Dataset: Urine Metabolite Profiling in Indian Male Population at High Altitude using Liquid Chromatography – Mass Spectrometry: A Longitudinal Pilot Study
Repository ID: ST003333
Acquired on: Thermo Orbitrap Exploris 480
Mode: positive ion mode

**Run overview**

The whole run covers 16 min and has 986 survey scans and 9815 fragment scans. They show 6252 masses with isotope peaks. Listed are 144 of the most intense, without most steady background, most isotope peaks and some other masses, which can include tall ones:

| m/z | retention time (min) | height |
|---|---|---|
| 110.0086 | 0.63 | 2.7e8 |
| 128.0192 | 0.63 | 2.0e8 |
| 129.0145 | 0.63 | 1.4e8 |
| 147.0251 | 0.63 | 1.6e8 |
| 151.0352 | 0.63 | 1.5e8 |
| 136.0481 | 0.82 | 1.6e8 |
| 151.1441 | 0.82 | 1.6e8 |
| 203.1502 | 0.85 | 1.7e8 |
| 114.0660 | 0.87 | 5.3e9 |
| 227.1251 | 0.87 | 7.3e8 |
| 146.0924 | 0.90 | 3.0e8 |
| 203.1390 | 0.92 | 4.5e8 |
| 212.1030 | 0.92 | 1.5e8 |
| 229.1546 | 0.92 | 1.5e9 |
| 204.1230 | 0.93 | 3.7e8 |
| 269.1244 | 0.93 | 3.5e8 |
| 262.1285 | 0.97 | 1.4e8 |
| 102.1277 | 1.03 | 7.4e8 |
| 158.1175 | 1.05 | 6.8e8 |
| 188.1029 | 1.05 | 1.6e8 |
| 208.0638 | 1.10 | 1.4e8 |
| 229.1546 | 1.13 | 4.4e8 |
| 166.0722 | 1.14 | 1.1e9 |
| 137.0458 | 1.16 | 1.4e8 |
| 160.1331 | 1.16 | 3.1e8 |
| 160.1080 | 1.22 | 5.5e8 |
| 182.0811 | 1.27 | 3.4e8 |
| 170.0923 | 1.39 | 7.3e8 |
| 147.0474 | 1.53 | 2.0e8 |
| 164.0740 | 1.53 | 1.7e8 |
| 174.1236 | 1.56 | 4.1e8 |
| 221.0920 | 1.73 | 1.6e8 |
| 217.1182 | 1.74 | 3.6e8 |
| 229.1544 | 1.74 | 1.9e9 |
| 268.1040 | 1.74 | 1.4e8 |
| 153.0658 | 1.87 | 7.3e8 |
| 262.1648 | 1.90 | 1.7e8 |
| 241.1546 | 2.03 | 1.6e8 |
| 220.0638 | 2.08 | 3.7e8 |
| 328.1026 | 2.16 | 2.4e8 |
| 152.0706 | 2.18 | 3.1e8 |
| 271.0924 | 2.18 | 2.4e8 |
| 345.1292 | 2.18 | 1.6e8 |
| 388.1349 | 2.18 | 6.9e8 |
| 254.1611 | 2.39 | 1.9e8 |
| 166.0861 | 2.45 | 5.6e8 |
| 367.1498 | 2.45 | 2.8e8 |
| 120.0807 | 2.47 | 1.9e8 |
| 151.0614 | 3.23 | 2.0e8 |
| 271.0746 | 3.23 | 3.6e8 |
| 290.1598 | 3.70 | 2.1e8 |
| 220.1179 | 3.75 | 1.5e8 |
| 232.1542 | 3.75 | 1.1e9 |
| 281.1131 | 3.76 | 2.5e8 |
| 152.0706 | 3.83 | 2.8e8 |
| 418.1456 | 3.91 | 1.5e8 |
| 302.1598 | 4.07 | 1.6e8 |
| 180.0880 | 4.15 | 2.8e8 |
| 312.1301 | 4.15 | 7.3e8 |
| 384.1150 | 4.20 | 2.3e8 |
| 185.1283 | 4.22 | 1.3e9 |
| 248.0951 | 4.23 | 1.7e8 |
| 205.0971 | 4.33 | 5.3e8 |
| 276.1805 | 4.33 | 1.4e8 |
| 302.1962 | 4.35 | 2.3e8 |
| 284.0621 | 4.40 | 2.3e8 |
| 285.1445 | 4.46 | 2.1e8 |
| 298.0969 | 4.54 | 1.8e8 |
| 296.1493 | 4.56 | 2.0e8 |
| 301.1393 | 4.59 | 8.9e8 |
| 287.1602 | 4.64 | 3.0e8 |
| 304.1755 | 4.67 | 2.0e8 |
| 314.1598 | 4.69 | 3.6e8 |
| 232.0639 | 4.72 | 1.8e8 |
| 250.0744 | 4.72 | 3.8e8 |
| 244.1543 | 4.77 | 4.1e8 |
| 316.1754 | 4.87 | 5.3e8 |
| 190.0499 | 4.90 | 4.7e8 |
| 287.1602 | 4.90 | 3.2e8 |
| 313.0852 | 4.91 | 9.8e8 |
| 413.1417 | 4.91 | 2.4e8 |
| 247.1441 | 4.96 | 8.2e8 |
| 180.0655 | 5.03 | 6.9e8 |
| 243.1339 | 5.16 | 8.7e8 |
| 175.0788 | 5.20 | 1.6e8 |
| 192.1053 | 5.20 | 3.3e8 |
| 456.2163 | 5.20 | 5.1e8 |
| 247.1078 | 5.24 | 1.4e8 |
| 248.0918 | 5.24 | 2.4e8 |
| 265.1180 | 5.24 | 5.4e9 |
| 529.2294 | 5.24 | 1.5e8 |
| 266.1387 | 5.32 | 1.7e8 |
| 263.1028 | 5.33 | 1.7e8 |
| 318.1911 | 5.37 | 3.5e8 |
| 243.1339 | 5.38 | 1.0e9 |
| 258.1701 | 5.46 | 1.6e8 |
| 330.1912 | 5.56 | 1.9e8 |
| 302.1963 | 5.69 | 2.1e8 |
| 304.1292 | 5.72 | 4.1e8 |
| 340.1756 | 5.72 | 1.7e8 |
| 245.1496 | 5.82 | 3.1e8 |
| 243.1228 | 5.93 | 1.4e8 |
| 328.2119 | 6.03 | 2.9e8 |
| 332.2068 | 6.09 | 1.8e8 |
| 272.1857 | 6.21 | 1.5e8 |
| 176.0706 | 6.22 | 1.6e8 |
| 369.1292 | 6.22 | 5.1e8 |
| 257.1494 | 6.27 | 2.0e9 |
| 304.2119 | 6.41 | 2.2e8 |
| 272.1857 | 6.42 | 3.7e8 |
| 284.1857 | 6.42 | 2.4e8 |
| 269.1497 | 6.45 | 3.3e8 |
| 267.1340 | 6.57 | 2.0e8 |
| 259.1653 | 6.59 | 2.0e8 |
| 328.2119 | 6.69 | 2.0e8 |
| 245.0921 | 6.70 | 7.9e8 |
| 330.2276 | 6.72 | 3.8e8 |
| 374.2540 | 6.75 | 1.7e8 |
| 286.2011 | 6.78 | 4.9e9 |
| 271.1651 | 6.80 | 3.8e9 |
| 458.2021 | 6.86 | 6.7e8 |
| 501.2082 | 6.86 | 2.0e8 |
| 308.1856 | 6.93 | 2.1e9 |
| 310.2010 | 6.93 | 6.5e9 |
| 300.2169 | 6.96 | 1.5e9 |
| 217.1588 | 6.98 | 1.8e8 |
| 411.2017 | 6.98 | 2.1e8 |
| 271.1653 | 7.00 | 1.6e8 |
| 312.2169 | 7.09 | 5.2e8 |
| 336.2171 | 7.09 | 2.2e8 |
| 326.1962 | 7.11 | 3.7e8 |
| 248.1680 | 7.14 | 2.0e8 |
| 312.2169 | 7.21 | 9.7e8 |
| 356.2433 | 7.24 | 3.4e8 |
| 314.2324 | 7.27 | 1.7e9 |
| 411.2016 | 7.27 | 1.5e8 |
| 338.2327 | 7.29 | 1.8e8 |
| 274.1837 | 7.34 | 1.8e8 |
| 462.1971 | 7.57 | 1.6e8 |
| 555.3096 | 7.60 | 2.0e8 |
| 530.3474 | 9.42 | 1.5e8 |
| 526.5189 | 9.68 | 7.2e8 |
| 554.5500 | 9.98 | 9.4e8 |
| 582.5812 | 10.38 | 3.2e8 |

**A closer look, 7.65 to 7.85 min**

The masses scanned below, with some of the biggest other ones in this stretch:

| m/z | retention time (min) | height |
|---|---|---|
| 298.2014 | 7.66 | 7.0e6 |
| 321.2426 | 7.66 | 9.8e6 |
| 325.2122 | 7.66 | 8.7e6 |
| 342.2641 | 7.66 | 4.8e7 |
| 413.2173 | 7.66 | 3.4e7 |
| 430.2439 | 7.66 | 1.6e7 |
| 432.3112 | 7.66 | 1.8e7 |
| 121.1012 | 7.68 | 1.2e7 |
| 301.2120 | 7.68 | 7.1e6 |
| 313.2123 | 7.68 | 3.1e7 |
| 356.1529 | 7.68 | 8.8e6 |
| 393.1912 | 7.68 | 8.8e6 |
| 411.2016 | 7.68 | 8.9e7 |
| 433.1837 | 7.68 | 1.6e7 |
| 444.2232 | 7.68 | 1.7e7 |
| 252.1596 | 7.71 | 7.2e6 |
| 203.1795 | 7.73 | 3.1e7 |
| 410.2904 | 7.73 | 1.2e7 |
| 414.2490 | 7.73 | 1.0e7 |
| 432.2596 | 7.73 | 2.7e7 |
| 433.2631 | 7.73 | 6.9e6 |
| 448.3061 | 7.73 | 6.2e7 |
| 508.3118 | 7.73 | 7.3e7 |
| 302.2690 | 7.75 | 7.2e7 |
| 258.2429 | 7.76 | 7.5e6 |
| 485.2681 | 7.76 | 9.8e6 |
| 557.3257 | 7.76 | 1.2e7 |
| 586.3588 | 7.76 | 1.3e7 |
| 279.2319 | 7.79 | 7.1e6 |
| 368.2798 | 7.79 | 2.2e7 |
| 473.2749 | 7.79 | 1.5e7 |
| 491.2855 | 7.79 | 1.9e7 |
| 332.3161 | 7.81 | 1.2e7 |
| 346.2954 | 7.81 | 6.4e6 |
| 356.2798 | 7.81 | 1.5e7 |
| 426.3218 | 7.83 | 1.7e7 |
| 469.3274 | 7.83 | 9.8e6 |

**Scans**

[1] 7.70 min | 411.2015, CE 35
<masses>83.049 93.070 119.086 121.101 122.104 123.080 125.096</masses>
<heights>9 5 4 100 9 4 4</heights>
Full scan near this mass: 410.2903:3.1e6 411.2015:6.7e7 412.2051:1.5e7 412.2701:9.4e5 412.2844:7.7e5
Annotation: Best ion formula, uncertain: C21H31O8+. Confidence 0.83.
Peak assignments:
83.049: C5H7O+
93.070: C7H9+
119.086: C9H11+
121.101: C9H13+
123.080: C8H11O+
125.096: C8H13O+

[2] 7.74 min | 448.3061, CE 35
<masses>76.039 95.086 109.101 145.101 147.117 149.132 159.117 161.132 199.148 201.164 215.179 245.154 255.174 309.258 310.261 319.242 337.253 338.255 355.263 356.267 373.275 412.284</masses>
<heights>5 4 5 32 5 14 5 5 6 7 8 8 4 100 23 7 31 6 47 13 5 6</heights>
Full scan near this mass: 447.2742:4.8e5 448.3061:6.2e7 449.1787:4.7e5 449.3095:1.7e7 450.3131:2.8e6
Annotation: Ion formula C26H42NO5+; adduct and structure open. Confidence 1.00. Class: Steroids and steroid derivatives.
Peak assignments:
76.039: C2H6NO2+
95.086: C7H11+
109.101: C8H13+
145.101: C11H13+
147.117: C11H15+
149.132: C11H17+
159.117: C12H15+
161.132: C12H17+
199.148: C15H19+
201.164: C15H21+
215.179: C16H23+
245.154: C16H21O2+
255.174: C18H23O+ (C8H19NO4 lost)
309.258: C23H33+ (C3H9NO5 lost)
319.242: C24H31+
337.253: C24H33O+
355.263: C24H35O2+ (C2H7NO3 lost)
373.275: C24H37O3+ (C2H5NO2 lost)
412.284: C26H38NO3+ (2 H2O lost)

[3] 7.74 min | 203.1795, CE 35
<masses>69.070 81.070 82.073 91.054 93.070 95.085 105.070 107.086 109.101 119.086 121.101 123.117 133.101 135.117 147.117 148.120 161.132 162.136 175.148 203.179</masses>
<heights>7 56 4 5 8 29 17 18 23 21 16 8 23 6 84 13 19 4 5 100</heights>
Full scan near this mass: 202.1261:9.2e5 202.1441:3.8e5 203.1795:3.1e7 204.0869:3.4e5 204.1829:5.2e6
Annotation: Ion formula C15H23+; adduct and structure open. Confidence 1.00.
Peak assignments:
69.070: C5H9+ (C10H14 lost)
81.070: C6H9+ (C9H14 lost)
91.054: C7H7+ (C8H16 lost)
93.070: C7H9+ (C8H14 lost)
95.085: C7H11+ (C8H12 lost)
105.070: C8H9+ (C7H14 lost)
107.086: C8H11+ (C7H12 lost)
109.101: C8H13+ (C7H10 lost)
119.086: C9H11+ (C6H12 lost)
121.101: C9H13+ (C6H10 lost)
123.117: C9H15+ (C6H8 lost)
133.101: C10H13+ (C5H10 lost)
135.117: C10H15+ (C5H8 lost)
147.117: C11H15+ (C4H8 lost)
161.132: C12H17+ (C3H6 lost)
175.148: C13H19+ (C2H4 lost)
203.179: precursor

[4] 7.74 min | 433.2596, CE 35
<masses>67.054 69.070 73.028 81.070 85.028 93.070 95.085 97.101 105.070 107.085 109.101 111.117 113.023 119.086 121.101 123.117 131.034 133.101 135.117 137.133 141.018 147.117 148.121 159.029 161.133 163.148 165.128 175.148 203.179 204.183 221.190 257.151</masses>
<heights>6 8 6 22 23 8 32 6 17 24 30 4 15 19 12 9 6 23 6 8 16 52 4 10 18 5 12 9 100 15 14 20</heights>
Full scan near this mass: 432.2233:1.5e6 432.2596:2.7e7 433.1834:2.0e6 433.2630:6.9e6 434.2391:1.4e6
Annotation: Small ions: 165.128 C11H17O+, 163.148 C12H19+, 161.133 C12H17+, 159.029 C6H7O5+, 147.117 C11H15+, 141.018 C6H5O4+, 137.133 C10H17+, 135.117 C10H15+, 133.101 C10H13+, 131.034 C5H7O4+, 123.117 C9H15+, 121.101 C9H13+, 119.086 C9H11+, 113.023 C5H5O3+, 109.101 C8H13+, 107.085 C8H11+, 105.070 C8H9+, 97.101 C7H13+, 95.085 C7H11+, 93.070 C7H9+, 85.028 C4H5O2+, 81.070 C6H9+, 73.028 C3H5O2+, 69.070 C5H9+, 67.054 C5H7+. Tentative formulas, best first: C25H37O6+ 0.32. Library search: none.

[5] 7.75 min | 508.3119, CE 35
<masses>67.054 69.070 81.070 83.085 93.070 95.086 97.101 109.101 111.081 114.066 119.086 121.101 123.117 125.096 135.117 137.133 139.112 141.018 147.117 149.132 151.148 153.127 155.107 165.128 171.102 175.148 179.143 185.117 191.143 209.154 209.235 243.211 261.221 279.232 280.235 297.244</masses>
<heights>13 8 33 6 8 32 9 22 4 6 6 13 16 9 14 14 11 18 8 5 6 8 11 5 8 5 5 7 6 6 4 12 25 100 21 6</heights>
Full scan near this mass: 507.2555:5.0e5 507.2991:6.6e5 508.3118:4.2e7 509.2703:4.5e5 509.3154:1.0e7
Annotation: Likely formula C24H42O10 ([M+NH4]+, ion C24H46NO10+). Confidence 0.94. Class: Fatty Acyls.
Structure candidates for C24H42O10 [M+NH4]+, most likely first:
0.11 12-Hydroxy-13-O-glucuronoside-octadec-9Z-enoate, CCCCCC(O)C(CC=CCCCCCCCC(=O)O)OC1OC(C(=O)O)C(O)C(O)C1O
0.11 12-O-Glucuronoside-13-hydroxyoctadec-9Z-enoate, CCCCCC(OC1OC(C(=O)O)C(O)C(O)C1O)C(O)CC=CCCCCCCCC(=O)O
0.06 9-Hydroxy-10-O-glucuronoside-12Z-octadecenoate, CCCCCC=CCC(OC1OC(C(=O)O)C(O)C(O)C1O)C(O)CCCCCCCC(=O)O
0.04 10-Hydroxy-octadec-12Z-enoate-9-glucuronide, CCCCCC=CCC(O)C(CCCCCCCC(=O)O)OC1OC(C(=O)O)C(O)C(O)C1O
0.68 none of these
Peak assignments:
67.054: C5H7+
69.070: C5H9+
81.070: C6H9+
83.085: C6H11+
93.070: C7H9+
95.086: C7H11+
97.101: C7H13+
109.101: C8H13+
111.081: C7H11O+
119.086: C9H11+
121.101: C9H13+
123.117: C9H15+
125.096: C8H13O+
135.117: C10H15+
137.133: C10H17+
139.112: C9H15O+
141.018: C6H5O4+
147.117: C11H15+
149.132: C11H17+
151.148: C11H19+
153.127: C10H17O+
155.107: C9H15O2+
165.128: C11H17O+
171.102: C9H15O3+
175.148: C13H19+
179.143: C12H19O+
185.117: C10H17O3+
191.143: C13H19O+
209.154: C13H21O2+
243.211: C18H27+
261.221: C18H29O+
279.232: C18H31O2+

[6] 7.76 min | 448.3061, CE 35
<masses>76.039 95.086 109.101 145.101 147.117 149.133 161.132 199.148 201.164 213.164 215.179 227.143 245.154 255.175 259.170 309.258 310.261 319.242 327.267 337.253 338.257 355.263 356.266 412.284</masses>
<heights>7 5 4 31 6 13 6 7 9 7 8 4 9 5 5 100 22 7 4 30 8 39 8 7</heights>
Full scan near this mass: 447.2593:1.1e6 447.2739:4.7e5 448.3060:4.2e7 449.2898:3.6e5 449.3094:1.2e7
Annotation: Ion formula C26H42NO5+; adduct and structure open. Confidence 1.00. Class: Steroids and steroid derivatives.
Peak assignments:
76.039: C2H6NO2+
95.086: C7H11+
109.101: C8H13+
145.101: C11H13+
147.117: C11H15+
149.133: C11H17+
161.132: C12H17+
199.148: C15H19+
201.164: C15H21+
213.164: C16H21+
215.179: C16H23+
227.143: C16H19O+
245.154: C16H21O2+
255.175: C18H23O+ (C8H19NO4 lost)
259.170: C17H23O2+ (C9H19NO3 lost)
309.258: C23H33+ (C3H9NO5 lost)
319.242: C24H31+
337.253: C24H33O+
355.263: C24H35O2+ (C2H7NO3 lost)
412.284: C26H38NO3+ (2 H2O lost)

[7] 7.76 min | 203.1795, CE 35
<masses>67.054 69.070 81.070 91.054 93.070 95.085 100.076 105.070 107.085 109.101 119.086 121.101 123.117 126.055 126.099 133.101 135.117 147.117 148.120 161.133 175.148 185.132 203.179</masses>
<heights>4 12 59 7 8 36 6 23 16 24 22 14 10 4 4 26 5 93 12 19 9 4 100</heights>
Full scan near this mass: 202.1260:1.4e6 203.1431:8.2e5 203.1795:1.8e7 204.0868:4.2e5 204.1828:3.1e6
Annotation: Ion formula C15H23+; adduct and structure open. Confidence 1.00.
Peak assignments:
67.054: C5H7+ (C10H16 lost)
69.070: C5H9+ (C10H14 lost)
81.070: C6H9+ (C9H14 lost)
91.054: C7H7+ (C8H16 lost)
93.070: C7H9+ (C8H14 lost)
95.085: C7H11+ (C8H12 lost)
105.070: C8H9+ (C7H14 lost)
107.085: C8H11+ (C7H12 lost)
109.101: C8H13+ (C7H10 lost)
119.086: C9H11+ (C6H12 lost)
121.101: C9H13+ (C6H10 lost)
123.117: C9H15+ (C6H8 lost)
133.101: C10H13+ (C5H10 lost)
135.117: C10H15+ (C5H8 lost)
147.117: C11H15+ (C4H8 lost)
161.133: C12H17+ (C3H6 lost)
175.148: C13H19+ (C2H4 lost)
203.179: precursor

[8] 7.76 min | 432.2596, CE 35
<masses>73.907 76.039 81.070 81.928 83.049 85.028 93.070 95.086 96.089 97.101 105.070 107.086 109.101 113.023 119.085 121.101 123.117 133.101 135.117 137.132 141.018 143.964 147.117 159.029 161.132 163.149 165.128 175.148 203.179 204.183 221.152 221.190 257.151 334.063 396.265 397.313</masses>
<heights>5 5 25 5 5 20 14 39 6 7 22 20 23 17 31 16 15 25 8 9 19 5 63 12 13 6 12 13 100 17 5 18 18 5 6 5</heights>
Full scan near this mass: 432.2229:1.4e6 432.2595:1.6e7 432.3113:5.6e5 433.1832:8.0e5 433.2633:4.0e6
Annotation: Likely formula C21H34O8 ([M+NH4]+, ion C21H38NO8+). Confidence 0.91.
Peak assignments:
81.070: C6H9+
83.049: C5H7O+
85.028: C4H5O2+
93.070: C7H9+
95.086: C7H11+
97.101: C7H13+
105.070: C8H9+
107.086: C8H11+
109.101: C8H13+
113.023: C5H5O3+
119.085: C9H11+
121.101: C9H13+
123.117: C9H15+
133.101: C10H13+
135.117: C10H15+
137.132: C10H17+
141.018: C6H5O4+
147.117: C11H15+
159.029: C6H7O5+
161.132: C12H17+
163.149: C12H19+
165.128: C11H17O+
175.148: C13H19+
203.179: C15H23+
221.190: C15H25O+

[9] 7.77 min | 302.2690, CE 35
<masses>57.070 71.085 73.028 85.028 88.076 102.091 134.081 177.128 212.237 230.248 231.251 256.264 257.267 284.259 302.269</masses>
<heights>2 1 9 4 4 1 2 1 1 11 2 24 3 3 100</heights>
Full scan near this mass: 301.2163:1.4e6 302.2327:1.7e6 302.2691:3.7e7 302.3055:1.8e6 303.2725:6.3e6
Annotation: Likely formula C17H35NO3 ([M+H]+, ion C17H36NO3+). Confidence 0.72.
Peak assignments:
57.070: C4H9+
71.085: C5H11+
73.028: C3H5O2+
85.028: C4H5O2+
88.076: C4H10NO+
102.091: C5H12NO+
134.081: C5H12NO3+ (C12H24 lost)
212.237: C14H30N+ (C3H6O3 lost)
230.248: C14H32NO+ (C3H4O2 lost)
256.264: C16H34NO+ (CH2O2 lost)
284.259: C17H34NO2+ (H2O lost)
302.269: precursor

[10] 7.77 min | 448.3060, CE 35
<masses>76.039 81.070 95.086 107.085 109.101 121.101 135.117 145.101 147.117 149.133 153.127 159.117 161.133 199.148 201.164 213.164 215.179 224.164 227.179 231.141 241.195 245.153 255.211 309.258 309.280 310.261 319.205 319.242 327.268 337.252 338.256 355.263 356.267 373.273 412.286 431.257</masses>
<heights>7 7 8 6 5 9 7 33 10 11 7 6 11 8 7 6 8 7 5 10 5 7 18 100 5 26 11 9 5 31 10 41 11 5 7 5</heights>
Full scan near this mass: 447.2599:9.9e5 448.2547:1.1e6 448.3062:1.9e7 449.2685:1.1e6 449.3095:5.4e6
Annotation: Ion formula C26H42NO5+; adduct and structure open. Confidence 1.00. Class: Steroids and steroid derivatives.
Peak assignments:
76.039: C2H6NO2+
81.070: C6H9+
95.086: C7H11+
107.085: C8H11+
109.101: C8H13+
121.101: C9H13+
135.117: C10H15+
145.101: C11H13+
147.117: C11H15+
149.133: C11H17+
153.127: C10H17O+
159.117: C12H15+
161.133: C12H17+
199.148: C15H19+
201.164: C15H21+
213.164: C16H21+
215.179: C16H23+
224.164: C13H22NO2+
227.179: C17H23+
241.195: C18H25+
245.153: C16H21O2+
255.211: C19H27+ (C7H15NO5 lost)
309.258: C23H33+ (C3H9NO5 lost)
319.205: C23H27O+
319.242: C24H31+
327.268: C23H35O+ (C3H7NO4 lost)
337.252: C24H33O+
355.263: C24H35O2+ (C2H7NO3 lost)
373.273: C24H37O3+ (C2H5NO2 lost)

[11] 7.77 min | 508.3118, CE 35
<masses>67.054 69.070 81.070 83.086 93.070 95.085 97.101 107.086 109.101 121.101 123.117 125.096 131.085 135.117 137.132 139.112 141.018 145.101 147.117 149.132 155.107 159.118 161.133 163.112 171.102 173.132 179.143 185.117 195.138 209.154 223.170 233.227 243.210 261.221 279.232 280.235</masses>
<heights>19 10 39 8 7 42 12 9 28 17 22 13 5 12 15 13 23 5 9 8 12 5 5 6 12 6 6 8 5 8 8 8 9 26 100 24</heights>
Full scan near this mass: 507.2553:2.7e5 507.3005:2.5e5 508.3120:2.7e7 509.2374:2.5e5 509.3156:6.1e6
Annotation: Likely formula C24H42O10 ([M+NH4]+, ion C24H46NO10+). Confidence 0.95. Class: Fatty Acyls.
Structure candidates for C24H42O10 [M+NH4]+, most likely first:
0.11 12-Hydroxy-13-O-glucuronoside-octadec-9Z-enoate, CCCCCC(O)C(CC=CCCCCCCCC(=O)O)OC1OC(C(=O)O)C(O)C(O)C1O
0.11 12-O-Glucuronoside-13-hydroxyoctadec-9Z-enoate, CCCCCC(OC1OC(C(=O)O)C(O)C(O)C1O)C(O)CC=CCCCCCCCC(=O)O
0.06 9-Hydroxy-10-O-glucuronoside-12Z-octadecenoate, CCCCCC=CCC(OC1OC(C(=O)O)C(O)C(O)C1O)C(O)CCCCCCCC(=O)O
0.04 10-Hydroxy-octadec-12Z-enoate-9-glucuronide, CCCCCC=CCC(O)C(CCCCCCCC(=O)O)OC1OC(C(=O)O)C(O)C(O)C1O
0.68 none of these
Peak assignments:
67.054: C5H7+
69.070: C5H9+
81.070: C6H9+
83.086: C6H11+
93.070: C7H9+
95.085: C7H11+
97.101: C7H13+
107.086: C8H11+
109.101: C8H13+
121.101: C9H13+
123.117: C9H15+
125.096: C8H13O+
131.085: C10H11+
135.117: C10H15+
137.132: C10H17+
139.112: C9H15O+
141.018: C6H5O4+
145.101: C11H13+
147.117: C11H15+
149.132: C11H17+
155.107: C9H15O2+
159.118: C12H15+
161.133: C12H17+
163.112: C11H15O+
171.102: C9H15O3+
173.132: C13H17+
179.143: C12H19O+
185.117: C10H17O3+
195.138: C12H19O2+
209.154: C13H21O2+
223.170: C14H23O2+
233.227: C17H29+
243.210: C18H27+
261.221: C18H29O+
279.232: C18H31O2+

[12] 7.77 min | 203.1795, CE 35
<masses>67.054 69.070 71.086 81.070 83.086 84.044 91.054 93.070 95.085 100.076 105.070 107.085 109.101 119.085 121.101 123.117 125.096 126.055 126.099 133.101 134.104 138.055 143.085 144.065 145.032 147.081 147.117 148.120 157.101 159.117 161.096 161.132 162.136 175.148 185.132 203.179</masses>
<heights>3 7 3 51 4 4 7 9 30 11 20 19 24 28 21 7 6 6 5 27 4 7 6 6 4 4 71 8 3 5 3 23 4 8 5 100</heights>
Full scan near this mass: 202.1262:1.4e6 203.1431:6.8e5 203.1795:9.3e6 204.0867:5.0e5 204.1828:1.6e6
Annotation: Comes out with scan 8, whose fragments include this mass, so it may be a piece formed before the scan. From this scan alone: Ion formula C15H23+; adduct and structure open. Confidence 1.00.
Peak assignments:
67.054: C5H7+ (C10H16 lost)
69.070: C5H9+ (C10H14 lost)
71.086: C5H11+ (C10H12 lost)
81.070: C6H9+ (C9H14 lost)
83.086: C6H11+ (C9H12 lost)
91.054: C7H7+ (C8H16 lost)
93.070: C7H9+ (C8H14 lost)
95.085: C7H11+ (C8H12 lost)
105.070: C8H9+ (C7H14 lost)
107.085: C8H11+ (C7H12 lost)
109.101: C8H13+ (C7H10 lost)
119.085: C9H11+ (C6H12 lost)
121.101: C9H13+ (C6H10 lost)
123.117: C9H15+ (C6H8 lost)
133.101: C10H13+ (C5H10 lost)
147.117: C11H15+ (C4H8 lost)
159.117: C12H15+ (C3H8 lost)
161.132: C12H17+ (C3H6 lost)
175.148: C13H19+ (C2H4 lost)
203.179: precursor

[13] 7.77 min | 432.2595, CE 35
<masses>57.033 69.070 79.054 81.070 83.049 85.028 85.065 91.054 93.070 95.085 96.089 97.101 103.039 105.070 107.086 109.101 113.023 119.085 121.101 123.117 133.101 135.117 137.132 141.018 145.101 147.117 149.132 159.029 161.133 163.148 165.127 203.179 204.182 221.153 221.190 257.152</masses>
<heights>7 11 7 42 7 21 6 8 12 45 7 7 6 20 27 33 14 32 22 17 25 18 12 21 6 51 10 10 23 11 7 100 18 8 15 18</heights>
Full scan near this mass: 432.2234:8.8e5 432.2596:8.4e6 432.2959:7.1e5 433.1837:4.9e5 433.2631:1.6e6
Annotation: Likely formula C21H34O8 ([M+NH4]+, ion C21H38NO8+). Confidence 0.91.
Peak assignments:
57.033: C3H5O+
69.070: C5H9+
79.054: C6H7+
81.070: C6H9+
83.049: C5H7O+
85.028: C4H5O2+
85.065: C5H9O+
91.054: C7H7+
93.070: C7H9+
95.085: C7H11+
97.101: C7H13+
103.039: C4H7O3+
105.070: C8H9+
107.086: C8H11+
109.101: C8H13+
113.023: C5H5O3+
119.085: C9H11+
121.101: C9H13+
123.117: C9H15+
133.101: C10H13+
135.117: C10H15+
137.132: C10H17+
141.018: C6H5O4+
145.101: C11H13+
147.117: C11H15+
149.132: C11H17+
159.029: C6H7O5+
161.133: C12H17+
163.148: C12H19+
165.127: C11H17O+
203.179: C15H23+
221.153: C14H21O2+
221.190: C15H25O+

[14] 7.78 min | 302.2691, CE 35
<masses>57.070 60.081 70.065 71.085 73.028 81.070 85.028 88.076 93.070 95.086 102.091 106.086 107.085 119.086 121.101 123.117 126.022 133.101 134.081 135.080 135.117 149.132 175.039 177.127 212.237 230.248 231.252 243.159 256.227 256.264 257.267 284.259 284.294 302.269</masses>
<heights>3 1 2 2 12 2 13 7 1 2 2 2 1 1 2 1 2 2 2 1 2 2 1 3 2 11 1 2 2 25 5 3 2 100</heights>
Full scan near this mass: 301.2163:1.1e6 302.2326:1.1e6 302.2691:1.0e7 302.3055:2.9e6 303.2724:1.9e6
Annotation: Likely formula C17H35NO3 ([M+H]+, ion C17H36NO3+). Confidence 0.83.
Peak assignments:
57.070: C4H9+
60.081: C3H10N+
70.065: C4H8N+
71.085: C5H11+
73.028: C3H5O2+
81.070: C6H9+
85.028: C4H5O2+
88.076: C4H10NO+
93.070: C7H9+
95.086: C7H11+
102.091: C5H12NO+
106.086: C4H12NO2+ (C13H24O lost)
107.085: C8H11+
119.086: C9H11+
121.101: C9H13+
123.117: C9H15+
133.101: C10H13+
134.081: C5H12NO3+ (C12H24 lost)
135.080: C9H11O+
135.117: C10H15+
149.132: C11H17+
212.237: C14H30N+ (C3H6O3 lost)
230.248: C14H32NO+ (C3H4O2 lost)
256.227: C15H30NO2+ (C2H6O lost)
256.264: C16H34NO+ (CH2O2 lost)
284.259: C17H34NO2+ (H2O lost)
302.269: precursor

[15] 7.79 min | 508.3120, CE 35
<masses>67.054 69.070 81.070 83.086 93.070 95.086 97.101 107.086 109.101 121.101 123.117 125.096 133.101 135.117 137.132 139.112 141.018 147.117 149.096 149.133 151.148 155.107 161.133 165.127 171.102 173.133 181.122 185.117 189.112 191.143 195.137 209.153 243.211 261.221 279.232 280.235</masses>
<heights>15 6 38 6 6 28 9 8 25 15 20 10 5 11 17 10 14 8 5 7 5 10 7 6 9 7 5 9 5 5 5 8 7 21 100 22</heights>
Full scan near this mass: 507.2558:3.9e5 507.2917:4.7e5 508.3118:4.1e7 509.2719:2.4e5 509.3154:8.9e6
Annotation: Likely formula C24H42O10 ([M+NH4]+, ion C24H46NO10+). Confidence 0.95. Class: Fatty Acyls.
Structure candidates for C24H42O10 [M+NH4]+, most likely first:
0.11 12-Hydroxy-13-O-glucuronoside-octadec-9Z-enoate, CCCCCC(O)C(CC=CCCCCCCCC(=O)O)OC1OC(C(=O)O)C(O)C(O)C1O
0.11 12-O-Glucuronoside-13-hydroxyoctadec-9Z-enoate, CCCCCC(OC1OC(C(=O)O)C(O)C(O)C1O)C(O)CC=CCCCCCCCC(=O)O
0.06 9-Hydroxy-10-O-glucuronoside-12Z-octadecenoate, CCCCCC=CCC(OC1OC(C(=O)O)C(O)C(O)C1O)C(O)CCCCCCCC(=O)O
0.04 10-Hydroxy-octadec-12Z-enoate-9-glucuronide, CCCCCC=CCC(O)C(CCCCCCCC(=O)O)OC1OC(C(=O)O)C(O)C(O)C1O
0.68 none of these
Peak assignments:
67.054: C5H7+
69.070: C5H9+
81.070: C6H9+
83.086: C6H11+
93.070: C7H9+
95.086: C7H11+
97.101: C7H13+
107.086: C8H11+
109.101: C8H13+
121.101: C9H13+
123.117: C9H15+
125.096: C8H13O+
133.101: C10H13+
135.117: C10H15+
137.132: C10H17+
139.112: C9H15O+
141.018: C6H5O4+
147.117: C11H15+
149.096: C10H13O+
149.133: C11H17+
151.148: C11H19+
155.107: C9H15O2+
161.133: C12H17+
165.127: C11H17O+
171.102: C9H15O3+
173.133: C13H17+
181.122: C11H17O2+
185.117: C10H17O3+
189.112: C9H17O4+
191.143: C13H19O+
195.137: C12H19O2+
209.153: C13H21O2+
243.211: C18H27+
261.221: C18H29O+
279.232: C18H31O2+

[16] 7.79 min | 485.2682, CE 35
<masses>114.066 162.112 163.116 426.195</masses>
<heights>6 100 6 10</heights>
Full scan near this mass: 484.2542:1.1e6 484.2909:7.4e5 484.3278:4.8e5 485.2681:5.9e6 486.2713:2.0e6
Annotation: Small ions: 162.112 C7H16NO3+, 114.066 C4H8N3O+. No confident formula. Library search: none.

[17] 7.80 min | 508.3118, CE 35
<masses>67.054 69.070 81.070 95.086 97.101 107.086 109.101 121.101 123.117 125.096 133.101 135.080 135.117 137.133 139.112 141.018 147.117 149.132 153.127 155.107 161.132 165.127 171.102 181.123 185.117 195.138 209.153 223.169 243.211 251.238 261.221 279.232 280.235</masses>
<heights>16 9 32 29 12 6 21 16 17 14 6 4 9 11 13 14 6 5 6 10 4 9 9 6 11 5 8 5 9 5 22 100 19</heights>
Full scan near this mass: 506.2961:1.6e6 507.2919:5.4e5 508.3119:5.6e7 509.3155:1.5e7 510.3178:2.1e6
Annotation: Likely formula C24H42O10 ([M+NH4]+, ion C24H46NO10+). Confidence 0.95. Class: Fatty Acyls.
Structure candidates for C24H42O10 [M+NH4]+, most likely first:
0.11 12-Hydroxy-13-O-glucuronoside-octadec-9Z-enoate, CCCCCC(O)C(CC=CCCCCCCCC(=O)O)OC1OC(C(=O)O)C(O)C(O)C1O
0.11 12-O-Glucuronoside-13-hydroxyoctadec-9Z-enoate, CCCCCC(OC1OC(C(=O)O)C(O)C(O)C1O)C(O)CC=CCCCCCCCC(=O)O
0.06 9-Hydroxy-10-O-glucuronoside-12Z-octadecenoate, CCCCCC=CCC(OC1OC(C(=O)O)C(O)C(O)C1O)C(O)CCCCCCCC(=O)O
0.04 10-Hydroxy-octadec-12Z-enoate-9-glucuronide, CCCCCC=CCC(O)C(CCCCCCCC(=O)O)OC1OC(C(=O)O)C(O)C(O)C1O
0.68 none of these
Peak assignments:
67.054: C5H7+
69.070: C5H9+
81.070: C6H9+
95.086: C7H11+
97.101: C7H13+
107.086: C8H11+
109.101: C8H13+
121.101: C9H13+
123.117: C9H15+
125.096: C8H13O+
133.101: C10H13+
135.080: C9H11O+
135.117: C10H15+
137.133: C10H17+
139.112: C9H15O+
141.018: C6H5O4+
147.117: C11H15+
149.132: C11H17+
153.127: C10H17O+
155.107: C9H15O2+
161.132: C12H17+
165.127: C11H17O+
171.102: C9H15O3+
181.123: C11H17O2+
185.117: C10H17O3+
195.138: C12H19O2+
209.153: C13H21O2+
223.169: C14H23O2+
243.211: C18H27+
251.238: C17H31O+
261.221: C18H29O+
279.232: C18H31O2+

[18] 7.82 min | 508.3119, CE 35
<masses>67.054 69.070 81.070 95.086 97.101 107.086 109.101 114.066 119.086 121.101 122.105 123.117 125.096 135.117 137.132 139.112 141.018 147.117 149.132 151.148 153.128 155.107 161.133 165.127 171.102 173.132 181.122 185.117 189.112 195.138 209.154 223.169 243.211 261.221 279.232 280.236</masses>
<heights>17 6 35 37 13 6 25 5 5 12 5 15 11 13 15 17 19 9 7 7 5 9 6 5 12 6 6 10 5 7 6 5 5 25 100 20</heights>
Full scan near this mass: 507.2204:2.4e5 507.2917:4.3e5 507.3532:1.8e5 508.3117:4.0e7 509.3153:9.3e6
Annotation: Likely formula C24H42O10 ([M+NH4]+, ion C24H46NO10+). Confidence 0.95. Class: Fatty Acyls.
Structure candidates for C24H42O10 [M+NH4]+, most likely first:
0.11 12-Hydroxy-13-O-glucuronoside-octadec-9Z-enoate, CCCCCC(O)C(CC=CCCCCCCCC(=O)O)OC1OC(C(=O)O)C(O)C(O)C1O
0.11 12-O-Glucuronoside-13-hydroxyoctadec-9Z-enoate, CCCCCC(OC1OC(C(=O)O)C(O)C(O)C1O)C(O)CC=CCCCCCCCC(=O)O
0.06 9-Hydroxy-10-O-glucuronoside-12Z-octadecenoate, CCCCCC=CCC(OC1OC(C(=O)O)C(O)C(O)C1O)C(O)CCCCCCCC(=O)O
0.04 10-Hydroxy-octadec-12Z-enoate-9-glucuronide, CCCCCC=CCC(O)C(CCCCCCCC(=O)O)OC1OC(C(=O)O)C(O)C(O)C1O
0.68 none of these
Peak assignments:
67.054: C5H7+
69.070: C5H9+
81.070: C6H9+
95.086: C7H11+
97.101: C7H13+
107.086: C8H11+
109.101: C8H13+
119.086: C9H11+
121.101: C9H13+
123.117: C9H15+
125.096: C8H13O+
135.117: C10H15+
137.132: C10H17+
139.112: C9H15O+
141.018: C6H5O4+
147.117: C11H15+
149.132: C11H17+
151.148: C11H19+
153.128: C10H17O+
155.107: C9H15O2+
161.133: C12H17+
165.127: C11H17O+
171.102: C9H15O3+
173.132: C13H17+
181.122: C11H17O2+
185.117: C10H17O3+
189.112: C9H17O4+
195.138: C12H19O2+
209.154: C13H21O2+
223.169: C14H23O2+
243.211: C18H27+
261.221: C18H29O+
279.232: C18H31O2+

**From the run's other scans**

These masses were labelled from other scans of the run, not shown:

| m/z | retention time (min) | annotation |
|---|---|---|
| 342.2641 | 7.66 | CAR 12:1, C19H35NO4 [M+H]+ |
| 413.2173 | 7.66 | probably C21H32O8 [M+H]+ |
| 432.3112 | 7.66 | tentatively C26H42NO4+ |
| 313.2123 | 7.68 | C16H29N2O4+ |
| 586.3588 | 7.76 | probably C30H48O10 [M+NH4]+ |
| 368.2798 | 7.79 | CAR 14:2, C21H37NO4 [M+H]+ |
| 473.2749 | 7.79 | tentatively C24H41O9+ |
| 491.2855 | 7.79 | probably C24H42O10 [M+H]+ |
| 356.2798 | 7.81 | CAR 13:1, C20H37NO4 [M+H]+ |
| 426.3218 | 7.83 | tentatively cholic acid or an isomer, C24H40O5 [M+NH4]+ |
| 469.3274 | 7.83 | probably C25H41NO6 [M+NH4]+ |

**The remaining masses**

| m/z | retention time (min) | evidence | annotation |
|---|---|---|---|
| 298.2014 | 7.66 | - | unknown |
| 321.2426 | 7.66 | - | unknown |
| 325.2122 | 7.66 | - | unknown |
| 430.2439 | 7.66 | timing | probably [M+NH4]+ of the molecule that gives 413.2173 (C21H32O8) |
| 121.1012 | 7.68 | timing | probably an in-source fragment of the molecule that gives 411.2016 (tentatively C21H31O8+) |
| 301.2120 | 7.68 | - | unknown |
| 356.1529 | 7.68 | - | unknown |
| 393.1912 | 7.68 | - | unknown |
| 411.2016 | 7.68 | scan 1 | tentatively C21H31O8+ |
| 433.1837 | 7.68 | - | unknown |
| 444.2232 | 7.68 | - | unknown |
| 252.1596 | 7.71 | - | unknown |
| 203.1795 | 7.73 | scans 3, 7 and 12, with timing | C15H23+, probably an in-source fragment of the molecule that gives 432.2596 (C21H34O8) |
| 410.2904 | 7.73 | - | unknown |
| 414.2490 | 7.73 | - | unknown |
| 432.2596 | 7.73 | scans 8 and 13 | probably C21H34O8 [M+NH4]+ |
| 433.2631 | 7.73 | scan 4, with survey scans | probably an isotope peak of 432.2596 |
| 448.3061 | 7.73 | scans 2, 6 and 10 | C26H42NO5+ |
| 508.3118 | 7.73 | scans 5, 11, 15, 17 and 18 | probably C24H42O10 [M+NH4]+ |
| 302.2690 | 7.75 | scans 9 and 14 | probably C17H35NO3 [M+H]+ |
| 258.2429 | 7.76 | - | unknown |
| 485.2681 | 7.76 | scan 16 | unknown |
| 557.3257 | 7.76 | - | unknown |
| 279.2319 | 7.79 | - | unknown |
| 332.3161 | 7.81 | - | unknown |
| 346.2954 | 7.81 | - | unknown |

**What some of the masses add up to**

- At 7.66 min, 2 masses probably come from one molecule, C21H32O8: 413.2173 [M+H]+ and 430.2439 [M+NH4]+.
- At 7.73 min, 2 masses probably come from one molecule, C21H34O8: 432.2596 [M+NH4]+ and 203.1795 fragment.